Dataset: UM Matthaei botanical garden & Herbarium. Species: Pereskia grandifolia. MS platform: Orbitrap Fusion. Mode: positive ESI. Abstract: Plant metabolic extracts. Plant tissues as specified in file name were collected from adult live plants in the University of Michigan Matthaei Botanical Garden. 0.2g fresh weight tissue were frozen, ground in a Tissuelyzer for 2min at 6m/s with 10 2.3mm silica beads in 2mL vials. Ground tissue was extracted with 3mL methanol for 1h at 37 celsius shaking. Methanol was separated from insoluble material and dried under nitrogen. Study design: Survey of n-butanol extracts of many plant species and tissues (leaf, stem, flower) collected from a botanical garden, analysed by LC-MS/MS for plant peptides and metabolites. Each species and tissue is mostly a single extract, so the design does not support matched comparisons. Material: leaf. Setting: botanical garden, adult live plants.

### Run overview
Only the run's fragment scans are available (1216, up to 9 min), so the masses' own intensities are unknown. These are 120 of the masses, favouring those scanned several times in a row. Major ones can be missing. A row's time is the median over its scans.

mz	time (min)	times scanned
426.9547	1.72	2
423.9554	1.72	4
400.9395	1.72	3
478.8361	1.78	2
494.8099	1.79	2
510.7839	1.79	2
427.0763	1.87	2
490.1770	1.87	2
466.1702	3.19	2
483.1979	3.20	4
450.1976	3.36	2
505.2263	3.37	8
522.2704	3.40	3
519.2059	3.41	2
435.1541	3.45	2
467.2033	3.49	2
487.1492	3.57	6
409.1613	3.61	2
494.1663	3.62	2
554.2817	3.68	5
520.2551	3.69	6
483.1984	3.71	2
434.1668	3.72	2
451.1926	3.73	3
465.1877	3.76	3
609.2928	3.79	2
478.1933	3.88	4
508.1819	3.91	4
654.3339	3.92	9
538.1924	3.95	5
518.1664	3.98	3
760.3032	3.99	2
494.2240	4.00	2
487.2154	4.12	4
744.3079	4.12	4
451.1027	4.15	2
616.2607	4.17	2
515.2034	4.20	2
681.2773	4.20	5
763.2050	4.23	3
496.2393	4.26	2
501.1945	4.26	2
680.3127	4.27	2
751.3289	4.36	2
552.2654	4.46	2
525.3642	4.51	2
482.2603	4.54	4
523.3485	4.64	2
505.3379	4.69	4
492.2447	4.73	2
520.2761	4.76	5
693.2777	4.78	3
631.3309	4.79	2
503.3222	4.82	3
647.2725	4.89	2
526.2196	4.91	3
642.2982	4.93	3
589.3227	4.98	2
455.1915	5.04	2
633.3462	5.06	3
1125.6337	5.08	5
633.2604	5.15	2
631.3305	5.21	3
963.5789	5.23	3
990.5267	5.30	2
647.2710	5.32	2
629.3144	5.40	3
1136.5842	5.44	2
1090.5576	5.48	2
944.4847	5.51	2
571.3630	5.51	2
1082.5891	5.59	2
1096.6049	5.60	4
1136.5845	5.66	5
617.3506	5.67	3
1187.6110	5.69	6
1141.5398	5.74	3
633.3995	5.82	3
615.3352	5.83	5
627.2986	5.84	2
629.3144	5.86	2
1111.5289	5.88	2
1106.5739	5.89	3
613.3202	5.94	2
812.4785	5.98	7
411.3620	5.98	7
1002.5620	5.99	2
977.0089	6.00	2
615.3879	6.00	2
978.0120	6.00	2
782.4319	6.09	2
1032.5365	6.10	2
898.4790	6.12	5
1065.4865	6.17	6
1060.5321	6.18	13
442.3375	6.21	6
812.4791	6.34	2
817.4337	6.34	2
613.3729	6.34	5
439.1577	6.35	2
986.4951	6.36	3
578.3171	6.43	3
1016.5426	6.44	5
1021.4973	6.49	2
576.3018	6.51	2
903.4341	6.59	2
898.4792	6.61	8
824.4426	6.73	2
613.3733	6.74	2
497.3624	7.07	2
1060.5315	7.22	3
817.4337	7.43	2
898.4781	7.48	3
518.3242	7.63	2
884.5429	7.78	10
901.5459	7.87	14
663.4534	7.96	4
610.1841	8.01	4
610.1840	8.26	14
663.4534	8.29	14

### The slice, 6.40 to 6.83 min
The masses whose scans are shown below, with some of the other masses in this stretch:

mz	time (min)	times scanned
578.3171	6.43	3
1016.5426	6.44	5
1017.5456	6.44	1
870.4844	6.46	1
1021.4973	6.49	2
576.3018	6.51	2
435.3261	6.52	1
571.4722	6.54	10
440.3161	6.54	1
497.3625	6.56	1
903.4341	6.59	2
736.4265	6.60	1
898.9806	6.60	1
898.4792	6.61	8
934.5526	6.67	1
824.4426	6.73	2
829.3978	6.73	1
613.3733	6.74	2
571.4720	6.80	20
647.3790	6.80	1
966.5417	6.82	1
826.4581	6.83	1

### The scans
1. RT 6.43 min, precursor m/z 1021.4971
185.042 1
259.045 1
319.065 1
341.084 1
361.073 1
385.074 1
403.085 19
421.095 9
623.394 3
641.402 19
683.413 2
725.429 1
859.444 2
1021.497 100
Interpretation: C50H78NaO20+; most likely C50H78O20 as [M+Na]+. No structure assigned. Likely class: Prenol lipids.
Structure candidates for C50H78O20 [M+Na]+, most likely first: COC(=O)COC(OC1C(O)C(OC2CCC3(C)C(CCC4(C)C3CC=C3C5CC(C)(C)CCC5(C(=O)OC5OC(CO)C(O)C(O)C5O)CCC34C)C2(C)C)OC(C(=O)OC)C1O)C(O)C(=O)OC (0.16) | none of these (0.84)
Fragment ions: 341.084 = C13H18NaO9+ | 385.074 = C14H18NaO11+ | 403.085 = C14H20NaO12+ | 421.095 = C14H22NaO13+ | 641.402 = C36H58NaO8+ | 683.413 = C38H60NaO9+ | 859.444 = C44H68NaO15+ | 1021.497 = C50H78NaO20+ precursor

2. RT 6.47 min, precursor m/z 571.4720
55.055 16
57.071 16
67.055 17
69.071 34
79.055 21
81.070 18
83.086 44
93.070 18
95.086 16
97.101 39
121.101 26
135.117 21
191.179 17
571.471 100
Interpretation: Best ion formula, uncertain: C37H63O4+.
Fragment ions: 55.055 = C4H7+ | 57.071 = C4H9+ | 67.055 = C5H7+ | 69.071 = C5H9+ | 79.055 = C6H7+ | 81.070 = C6H9+ | 83.086 = C6H11+ | 93.070 = C7H9+ | 95.086 = C7H11+ | 97.101 = C7H13+ | 121.101 = C9H13+ | 135.117 = C10H15+ | 191.179 = C14H23+ | 571.471 = C37H63O4+ precursor

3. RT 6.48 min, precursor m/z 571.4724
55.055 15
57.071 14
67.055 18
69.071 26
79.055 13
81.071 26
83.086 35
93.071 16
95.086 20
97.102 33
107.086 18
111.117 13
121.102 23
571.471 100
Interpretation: Best ion formula, uncertain: C37H63O4+.
Fragment ions: 55.055 = C4H7+ | 57.071 = C4H9+ | 67.055 = C5H7+ | 69.071 = C5H9+ | 79.055 = C6H7+ | 81.071 = C6H9+ | 83.086 = C6H11+ | 93.071 = C7H9+ | 95.086 = C7H11+ | 97.102 = C7H13+ | 107.086 = C8H11+ | 111.117 = C8H15+ | 121.102 = C9H13+ | 571.471 = C37H63O4+ precursor

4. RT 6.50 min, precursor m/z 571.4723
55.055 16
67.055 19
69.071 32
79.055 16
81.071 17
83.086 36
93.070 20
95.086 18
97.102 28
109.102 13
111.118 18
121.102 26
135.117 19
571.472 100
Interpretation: Best ion formula, uncertain: C37H63O4+.
Fragment ions: 55.055 = C4H7+ | 67.055 = C5H7+ | 69.071 = C5H9+ | 79.055 = C6H7+ | 81.071 = C6H9+ | 83.086 = C6H11+ | 93.070 = C7H9+ | 95.086 = C7H11+ | 97.102 = C7H13+ | 109.102 = C8H13+ | 111.118 = C8H15+ | 121.102 = C9H13+ | 135.117 = C10H15+ | 571.472 = C37H63O4+ precursor

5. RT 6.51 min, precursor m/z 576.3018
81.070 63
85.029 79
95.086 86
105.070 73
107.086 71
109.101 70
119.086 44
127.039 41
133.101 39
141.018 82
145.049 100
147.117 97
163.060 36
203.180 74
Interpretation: C27H46NO12+; most likely C27H42O12 as [M+NH4]+. No structure assigned.
Fragment ions: 81.070 = C6H9+ | 85.029 = C4H5O2+ | 95.086 = C7H11+ | 105.070 = C8H9+ | 107.086 = C8H11+ | 109.101 = C8H13+ | 119.086 = C9H11+ | 127.039 = C6H7O3+ | 133.101 = C10H13+ | 141.018 = C6H5O4+ | 145.049 = C6H9O4+ | 147.117 = C11H15+ | 163.060 = C6H11O5+ | 203.180 = C15H23+

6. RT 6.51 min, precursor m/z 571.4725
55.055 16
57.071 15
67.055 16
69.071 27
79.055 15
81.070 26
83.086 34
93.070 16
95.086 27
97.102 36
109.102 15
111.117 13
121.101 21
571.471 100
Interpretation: Best ion formula, uncertain: C37H63O4+.
Fragment ions: 55.055 = C4H7+ | 57.071 = C4H9+ | 67.055 = C5H7+ | 69.071 = C5H9+ | 79.055 = C6H7+ | 81.070 = C6H9+ | 83.086 = C6H11+ | 93.070 = C7H9+ | 95.086 = C7H11+ | 97.102 = C7H13+ | 109.102 = C8H13+ | 111.117 = C8H15+ | 121.101 = C9H13+ | 571.471 = C37H63O4+ precursor

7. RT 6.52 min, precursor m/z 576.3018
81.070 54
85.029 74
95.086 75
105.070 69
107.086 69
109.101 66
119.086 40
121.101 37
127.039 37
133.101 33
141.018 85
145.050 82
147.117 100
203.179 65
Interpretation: C27H46NO12+; most likely C27H42O12 as [M+NH4]+. No structure assigned.
Fragment ions: 81.070 = C6H9+ | 85.029 = C4H5O2+ | 95.086 = C7H11+ | 105.070 = C8H9+ | 107.086 = C8H11+ | 109.101 = C8H13+ | 119.086 = C9H11+ | 121.101 = C9H13+ | 127.039 = C6H7O3+ | 133.101 = C10H13+ | 141.018 = C6H5O4+ | 145.050 = C6H9O4+ | 147.117 = C11H15+ | 203.179 = C15H23+

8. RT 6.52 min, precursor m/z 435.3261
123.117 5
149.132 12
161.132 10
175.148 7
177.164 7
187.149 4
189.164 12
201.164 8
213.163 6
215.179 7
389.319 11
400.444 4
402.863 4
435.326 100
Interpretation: Best ion formula, uncertain: C30H43O2+.
Fragment ions: 123.117 = C9H15+ | 149.132 = C11H17+ | 161.132 = C12H17+ | 175.148 = C13H19+ | 177.164 = C13H21+ | 189.164 = C14H21+ | 201.164 = C15H21+ | 213.163 = C16H21+ | 215.179 = C16H23+ | 389.319 = C29H41+ | 435.326 = C30H43O2+ precursor

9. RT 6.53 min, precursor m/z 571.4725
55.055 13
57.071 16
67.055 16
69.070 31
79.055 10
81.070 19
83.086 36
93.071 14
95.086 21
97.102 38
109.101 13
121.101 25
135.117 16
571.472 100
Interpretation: Best ion formula, uncertain: C37H63O4+.
Fragment ions: 55.055 = C4H7+ | 57.071 = C4H9+ | 67.055 = C5H7+ | 69.070 = C5H9+ | 79.055 = C6H7+ | 81.070 = C6H9+ | 83.086 = C6H11+ | 93.071 = C7H9+ | 95.086 = C7H11+ | 97.102 = C7H13+ | 109.101 = C8H13+ | 121.101 = C9H13+ | 135.117 = C10H15+ | 571.472 = C37H63O4+ precursor

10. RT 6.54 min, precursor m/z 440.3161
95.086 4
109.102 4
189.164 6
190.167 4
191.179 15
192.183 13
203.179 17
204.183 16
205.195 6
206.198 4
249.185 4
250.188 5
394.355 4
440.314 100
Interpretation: Best ion formula, uncertain: C28H42NO3+.
Fragment ions: 95.086 = C7H11+ | 109.102 = C8H13+ | 189.164 = C14H21+ | 191.179 = C14H23+ | 203.179 = C15H23+ | 205.195 = C15H25+ | 249.185 = C16H25O2+ | 440.314 = C28H42NO3+ precursor

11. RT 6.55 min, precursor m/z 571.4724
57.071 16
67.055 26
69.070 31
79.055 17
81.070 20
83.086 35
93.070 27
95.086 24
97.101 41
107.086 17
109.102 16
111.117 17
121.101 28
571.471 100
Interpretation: Best ion formula, uncertain: C37H63O4+.
Fragment ions: 57.071 = C4H9+ | 67.055 = C5H7+ | 69.070 = C5H9+ | 79.055 = C6H7+ | 81.070 = C6H9+ | 83.086 = C6H11+ | 93.070 = C7H9+ | 95.086 = C7H11+ | 97.101 = C7H13+ | 107.086 = C8H11+ | 109.102 = C8H13+ | 111.117 = C8H15+ | 121.101 = C9H13+ | 571.471 = C37H63O4+ precursor

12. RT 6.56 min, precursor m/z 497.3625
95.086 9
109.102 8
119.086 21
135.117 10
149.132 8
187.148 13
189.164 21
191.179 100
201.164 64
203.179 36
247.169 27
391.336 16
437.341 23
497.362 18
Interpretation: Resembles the [M+H]+ spectrum of Ursolic acid 3-acetate (CC(=O)OC1CCC2(C)C(CCC3(C)C2CC=C2C4C(C)C(C)CCC4(C(=O)O)CCC23C)C1(C)C, m/z 499.3782); the precursor differs by -H2. Likely C32H48O4, observed as [M+H]+. Likely change: two fewer hydrogens (one more ring or double bond). Treat the relationship as a lead only.
Fragment ions: 95.086 = C7H11+ | 109.102 = C8H13+ | 119.086 = C9H11+ | 135.117 = C10H15+ | 149.132 = C11H17+ | 187.148 = C14H19+ | 189.164 = C14H21+ | 191.179 = C14H23+ | 201.164 = C15H21+ | 203.179 = C15H23+ | 247.169 = C16H23O2+ | 391.336 = C29H43+ | 437.341 = C30H45O2+ | 497.362 = C32H49O4+ precursor

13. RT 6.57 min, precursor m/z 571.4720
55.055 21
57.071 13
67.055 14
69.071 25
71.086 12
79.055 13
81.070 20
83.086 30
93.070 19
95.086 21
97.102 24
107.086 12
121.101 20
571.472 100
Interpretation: Best ion formula, uncertain: C37H63O4+.
Fragment ions: 55.055 = C4H7+ | 57.071 = C4H9+ | 67.055 = C5H7+ | 69.071 = C5H9+ | 71.086 = C5H11+ | 79.055 = C6H7+ | 81.070 = C6H9+ | 83.086 = C6H11+ | 93.070 = C7H9+ | 95.086 = C7H11+ | 97.102 = C7H13+ | 107.086 = C8H11+ | 121.101 = C9H13+ | 571.472 = C37H63O4+ precursor

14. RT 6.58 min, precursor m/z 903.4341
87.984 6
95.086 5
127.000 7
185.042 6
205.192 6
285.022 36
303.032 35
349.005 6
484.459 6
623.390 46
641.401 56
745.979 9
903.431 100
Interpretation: C45H68NaO17+; most likely C45H68O17 as [M+Na]+. No structure assigned. Likely class: Prenol lipids. This ion alone may not settle the call.
Fragment ions: 95.086 = C7H11+ | 127.000 = C3H4NaO4+ | 185.042 = C6H10NaO5+ | 285.022 = C9H10NaO9+ | 303.032 = C9H12NaO10+ | 623.390 = C36H56NaO7+ | 641.401 = C36H58NaO8+ | 903.431 = C45H68NaO17+ precursor

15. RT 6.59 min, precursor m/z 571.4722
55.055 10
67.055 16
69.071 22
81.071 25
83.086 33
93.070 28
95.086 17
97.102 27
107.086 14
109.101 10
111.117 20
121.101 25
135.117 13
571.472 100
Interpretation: Best ion formula, uncertain: C37H63O4+.
Fragment ions: 55.055 = C4H7+ | 67.055 = C5H7+ | 69.071 = C5H9+ | 81.071 = C6H9+ | 83.086 = C6H11+ | 93.070 = C7H9+ | 95.086 = C7H11+ | 97.102 = C7H13+ | 107.086 = C8H11+ | 109.101 = C8H13+ | 111.117 = C8H15+ | 121.101 = C9H13+ | 135.117 = C10H15+ | 571.472 = C37H63O4+ precursor

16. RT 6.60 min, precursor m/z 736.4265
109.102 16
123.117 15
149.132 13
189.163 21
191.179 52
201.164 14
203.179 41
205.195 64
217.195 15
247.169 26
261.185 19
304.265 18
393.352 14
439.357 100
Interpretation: C39H62NO12+; most likely C39H58O12 as [M+NH4]+. No structure assigned. Likely class: Prenol lipids.
Fragment ions: 109.102 = C8H13+ | 123.117 = C9H15+ | 149.132 = C11H17+ | 189.163 = C14H21+ | 191.179 = C14H23+ | 201.164 = C15H21+ | 203.179 = C15H23+ | 205.195 = C15H25+ | 217.195 = C16H25+ | 247.169 = C16H23O2+ | 261.185 = C17H25O2+ | 393.352 = C29H45+ | 439.357 = C30H47O2+

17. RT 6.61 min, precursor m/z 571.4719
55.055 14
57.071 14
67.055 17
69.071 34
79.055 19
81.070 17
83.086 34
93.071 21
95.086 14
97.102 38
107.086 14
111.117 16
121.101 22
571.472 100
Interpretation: Best ion formula, uncertain: C37H63O4+.
Fragment ions: 55.055 = C4H7+ | 57.071 = C4H9+ | 67.055 = C5H7+ | 69.071 = C5H9+ | 79.055 = C6H7+ | 81.070 = C6H9+ | 83.086 = C6H11+ | 93.071 = C7H9+ | 95.086 = C7H11+ | 97.102 = C7H13+ | 107.086 = C8H11+ | 111.117 = C8H15+ | 121.101 = C9H13+ | 571.472 = C37H63O4+ precursor

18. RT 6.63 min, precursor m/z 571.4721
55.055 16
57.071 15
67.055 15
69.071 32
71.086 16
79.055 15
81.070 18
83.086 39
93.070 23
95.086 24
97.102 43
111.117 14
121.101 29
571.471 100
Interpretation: Best ion formula, uncertain: C37H63O4+.
Fragment ions: 55.055 = C4H7+ | 57.071 = C4H9+ | 67.055 = C5H7+ | 69.071 = C5H9+ | 71.086 = C5H11+ | 79.055 = C6H7+ | 81.070 = C6H9+ | 83.086 = C6H11+ | 93.070 = C7H9+ | 95.086 = C7H11+ | 97.102 = C7H13+ | 111.117 = C8H15+ | 121.101 = C9H13+ | 571.471 = C37H63O4+ precursor

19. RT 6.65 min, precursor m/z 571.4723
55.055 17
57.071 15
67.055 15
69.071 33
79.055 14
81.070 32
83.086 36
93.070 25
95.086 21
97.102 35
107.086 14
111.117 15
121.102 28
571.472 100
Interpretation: Best ion formula, uncertain: C37H63O4+.
Fragment ions: 55.055 = C4H7+ | 57.071 = C4H9+ | 67.055 = C5H7+ | 69.071 = C5H9+ | 79.055 = C6H7+ | 81.070 = C6H9+ | 83.086 = C6H11+ | 93.070 = C7H9+ | 95.086 = C7H11+ | 97.102 = C7H13+ | 107.086 = C8H11+ | 111.117 = C8H15+ | 121.102 = C9H13+ | 571.472 = C37H63O4+ precursor

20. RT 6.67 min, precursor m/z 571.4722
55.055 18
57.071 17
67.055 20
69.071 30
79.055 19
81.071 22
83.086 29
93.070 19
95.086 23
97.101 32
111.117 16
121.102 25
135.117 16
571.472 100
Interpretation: Best ion formula, uncertain: C37H63O4+.
Fragment ions: 55.055 = C4H7+ | 57.071 = C4H9+ | 67.055 = C5H7+ | 69.071 = C5H9+ | 79.055 = C6H7+ | 81.071 = C6H9+ | 83.086 = C6H11+ | 93.070 = C7H9+ | 95.086 = C7H11+ | 97.101 = C7H13+ | 111.117 = C8H15+ | 121.102 = C9H13+ | 135.117 = C10H15+ | 571.472 = C37H63O4+ precursor

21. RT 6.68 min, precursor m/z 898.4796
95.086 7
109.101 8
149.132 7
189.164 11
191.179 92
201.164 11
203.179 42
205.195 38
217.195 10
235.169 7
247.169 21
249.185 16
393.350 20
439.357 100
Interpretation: Appears at about the same time as scan 14, and together they fit one molecule, C45H68O17, as [M+Na]+ there and [M+NH4]+ here. The ion is then C45H72NO17+.
Fragment ions: 95.086 = C7H11+ | 109.101 = C8H13+ | 149.132 = C11H17+ | 189.164 = C14H21+ | 191.179 = C14H23+ | 201.164 = C15H21+ | 203.179 = C15H23+ | 205.195 = C15H25+ | 217.195 = C16H25+ | 235.169 = C15H23O2+ | 247.169 = C16H23O2+ | 249.185 = C16H25O2+ | 439.357 = C30H47O2+

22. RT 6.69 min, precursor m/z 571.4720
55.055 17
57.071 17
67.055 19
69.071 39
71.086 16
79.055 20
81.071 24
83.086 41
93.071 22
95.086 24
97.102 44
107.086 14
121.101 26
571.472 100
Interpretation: Best ion formula, uncertain: C37H63O4+.
Fragment ions: 55.055 = C4H7+ | 57.071 = C4H9+ | 67.055 = C5H7+ | 69.071 = C5H9+ | 71.086 = C5H11+ | 79.055 = C6H7+ | 81.071 = C6H9+ | 83.086 = C6H11+ | 93.071 = C7H9+ | 95.086 = C7H11+ | 97.102 = C7H13+ | 107.086 = C8H11+ | 121.101 = C9H13+ | 571.472 = C37H63O4+ precursor

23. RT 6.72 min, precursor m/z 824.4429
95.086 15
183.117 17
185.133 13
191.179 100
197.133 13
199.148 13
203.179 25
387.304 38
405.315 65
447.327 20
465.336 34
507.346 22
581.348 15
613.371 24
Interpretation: C42H66NO15+; most likely C42H62O15 as [M+NH4]+. No structure assigned.
Fragment ions: 95.086 = C7H11+ | 183.117 = C14H15+ | 185.133 = C14H17+ | 191.179 = C14H23+ | 197.133 = C15H17+ | 199.148 = C15H19+ | 203.179 = C15H23+ | 387.304 = C29H39+ | 405.315 = C29H41O+ | 465.336 = C31H45O3+ | 507.346 = C33H47O4+ | 581.348 = C35H49O7+

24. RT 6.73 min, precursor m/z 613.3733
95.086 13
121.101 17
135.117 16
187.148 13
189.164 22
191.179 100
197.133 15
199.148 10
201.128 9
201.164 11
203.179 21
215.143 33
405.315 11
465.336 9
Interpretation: C36H53O8+; most likely C36H52O8 as [M+H]+. No structure assigned.
Fragment ions: 95.086 = C7H11+ | 121.101 = C9H13+ | 135.117 = C10H15+ | 187.148 = C14H19+ | 189.164 = C14H21+ | 191.179 = C14H23+ | 197.133 = C15H17+ | 199.148 = C15H19+ | 201.128 = C14H17O+ | 201.164 = C15H21+ | 203.179 = C15H23+ | 215.143 = C15H19O+ | 405.315 = C29H41O+ | 465.336 = C31H45O3+

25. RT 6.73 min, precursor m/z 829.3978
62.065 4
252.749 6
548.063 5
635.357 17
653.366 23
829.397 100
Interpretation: Comes out with scan 23, and the two masses fit one molecule, C42H62O15, as [M+NH4]+ there and [M+Na]+ here. So this ion is probably C42H62NaO15+.
Fragment ions: 653.366 = C36H54NaO9+ | 829.397 = C42H62NaO15+ precursor

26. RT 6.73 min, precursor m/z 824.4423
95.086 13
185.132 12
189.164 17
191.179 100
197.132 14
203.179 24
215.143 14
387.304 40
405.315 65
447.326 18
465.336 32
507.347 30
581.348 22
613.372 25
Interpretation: C42H66NO15+; most likely C42H62O15 as [M+NH4]+. No structure assigned.
Fragment ions: 95.086 = C7H11+ | 185.132 = C14H17+ | 189.164 = C14H21+ | 191.179 = C14H23+ | 197.132 = C15H17+ | 203.179 = C15H23+ | 215.143 = C15H19O+ | 387.304 = C29H39+ | 405.315 = C29H41O+ | 447.326 = C31H43O2+ | 465.336 = C31H45O3+ | 507.347 = C33H47O4+ | 581.348 = C35H49O7+ | 613.372 = C36H53O8+

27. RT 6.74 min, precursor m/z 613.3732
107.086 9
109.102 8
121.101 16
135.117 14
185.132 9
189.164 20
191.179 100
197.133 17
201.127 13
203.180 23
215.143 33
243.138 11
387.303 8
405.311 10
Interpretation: C36H53O8+; most likely C36H52O8 as [M+H]+. No structure assigned.
Fragment ions: 107.086 = C8H11+ | 109.102 = C8H13+ | 121.101 = C9H13+ | 135.117 = C10H15+ | 185.132 = C14H17+ | 189.164 = C14H21+ | 191.179 = C14H23+ | 197.133 = C15H17+ | 201.127 = C14H17O+ | 203.180 = C15H23+ | 215.143 = C15H19O+ | 243.138 = C16H19O2+

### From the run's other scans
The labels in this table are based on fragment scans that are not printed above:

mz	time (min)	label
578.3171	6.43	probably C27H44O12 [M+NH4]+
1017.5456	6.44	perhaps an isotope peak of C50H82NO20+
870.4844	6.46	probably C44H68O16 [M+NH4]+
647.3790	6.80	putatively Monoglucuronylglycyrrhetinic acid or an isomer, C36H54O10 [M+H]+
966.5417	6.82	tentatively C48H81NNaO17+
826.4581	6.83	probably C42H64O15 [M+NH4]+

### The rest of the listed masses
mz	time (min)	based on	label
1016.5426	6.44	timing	probably [M+NH4]+ of the molecule that gives 1021.4973 (C50H78O20)
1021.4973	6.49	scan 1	probably C50H78O20 [M+Na]+
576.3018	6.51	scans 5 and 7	probably C27H42O12 [M+NH4]+
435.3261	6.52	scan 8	tentatively C30H43O2+
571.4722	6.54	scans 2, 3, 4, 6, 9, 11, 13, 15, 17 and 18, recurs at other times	tentatively C37H63O4+ (perhaps background, or a peak's tail)
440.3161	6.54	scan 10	tentatively C28H42NO3+
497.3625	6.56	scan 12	probably C32H48O4 [M+H]+
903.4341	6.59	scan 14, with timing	probably [M+Na]+ of the molecule that gives 898.4792 (C45H68O17)
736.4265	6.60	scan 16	probably C39H58O12 [M+NH4]+
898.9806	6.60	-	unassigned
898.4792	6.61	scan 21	probably C45H68O17 [M+NH4]+
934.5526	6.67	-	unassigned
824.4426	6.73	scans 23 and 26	probably C42H62O15 [M+NH4]+
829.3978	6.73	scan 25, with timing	probably [M+Na]+ of the molecule that gives 824.4426 (C42H62O15)
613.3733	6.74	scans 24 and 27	probably C36H52O8 [M+H]+
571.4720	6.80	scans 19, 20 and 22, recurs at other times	tentatively C37H63O4+ (perhaps background, or a peak's tail)

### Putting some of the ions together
- At 6.49 min, 2 masses probably come from one molecule, C50H78O20: 1021.4973 [M+Na]+ and 1016.5426 [M+NH4]+.
- At 6.61 min, 2 masses probably come from one molecule, C45H68O17: 898.4792 [M+NH4]+ and 903.4341 [M+Na]+.
- At 6.73 min, 2 masses probably come from one molecule, C42H62O15: 824.4426 [M+NH4]+ and 829.3978 [M+Na]+.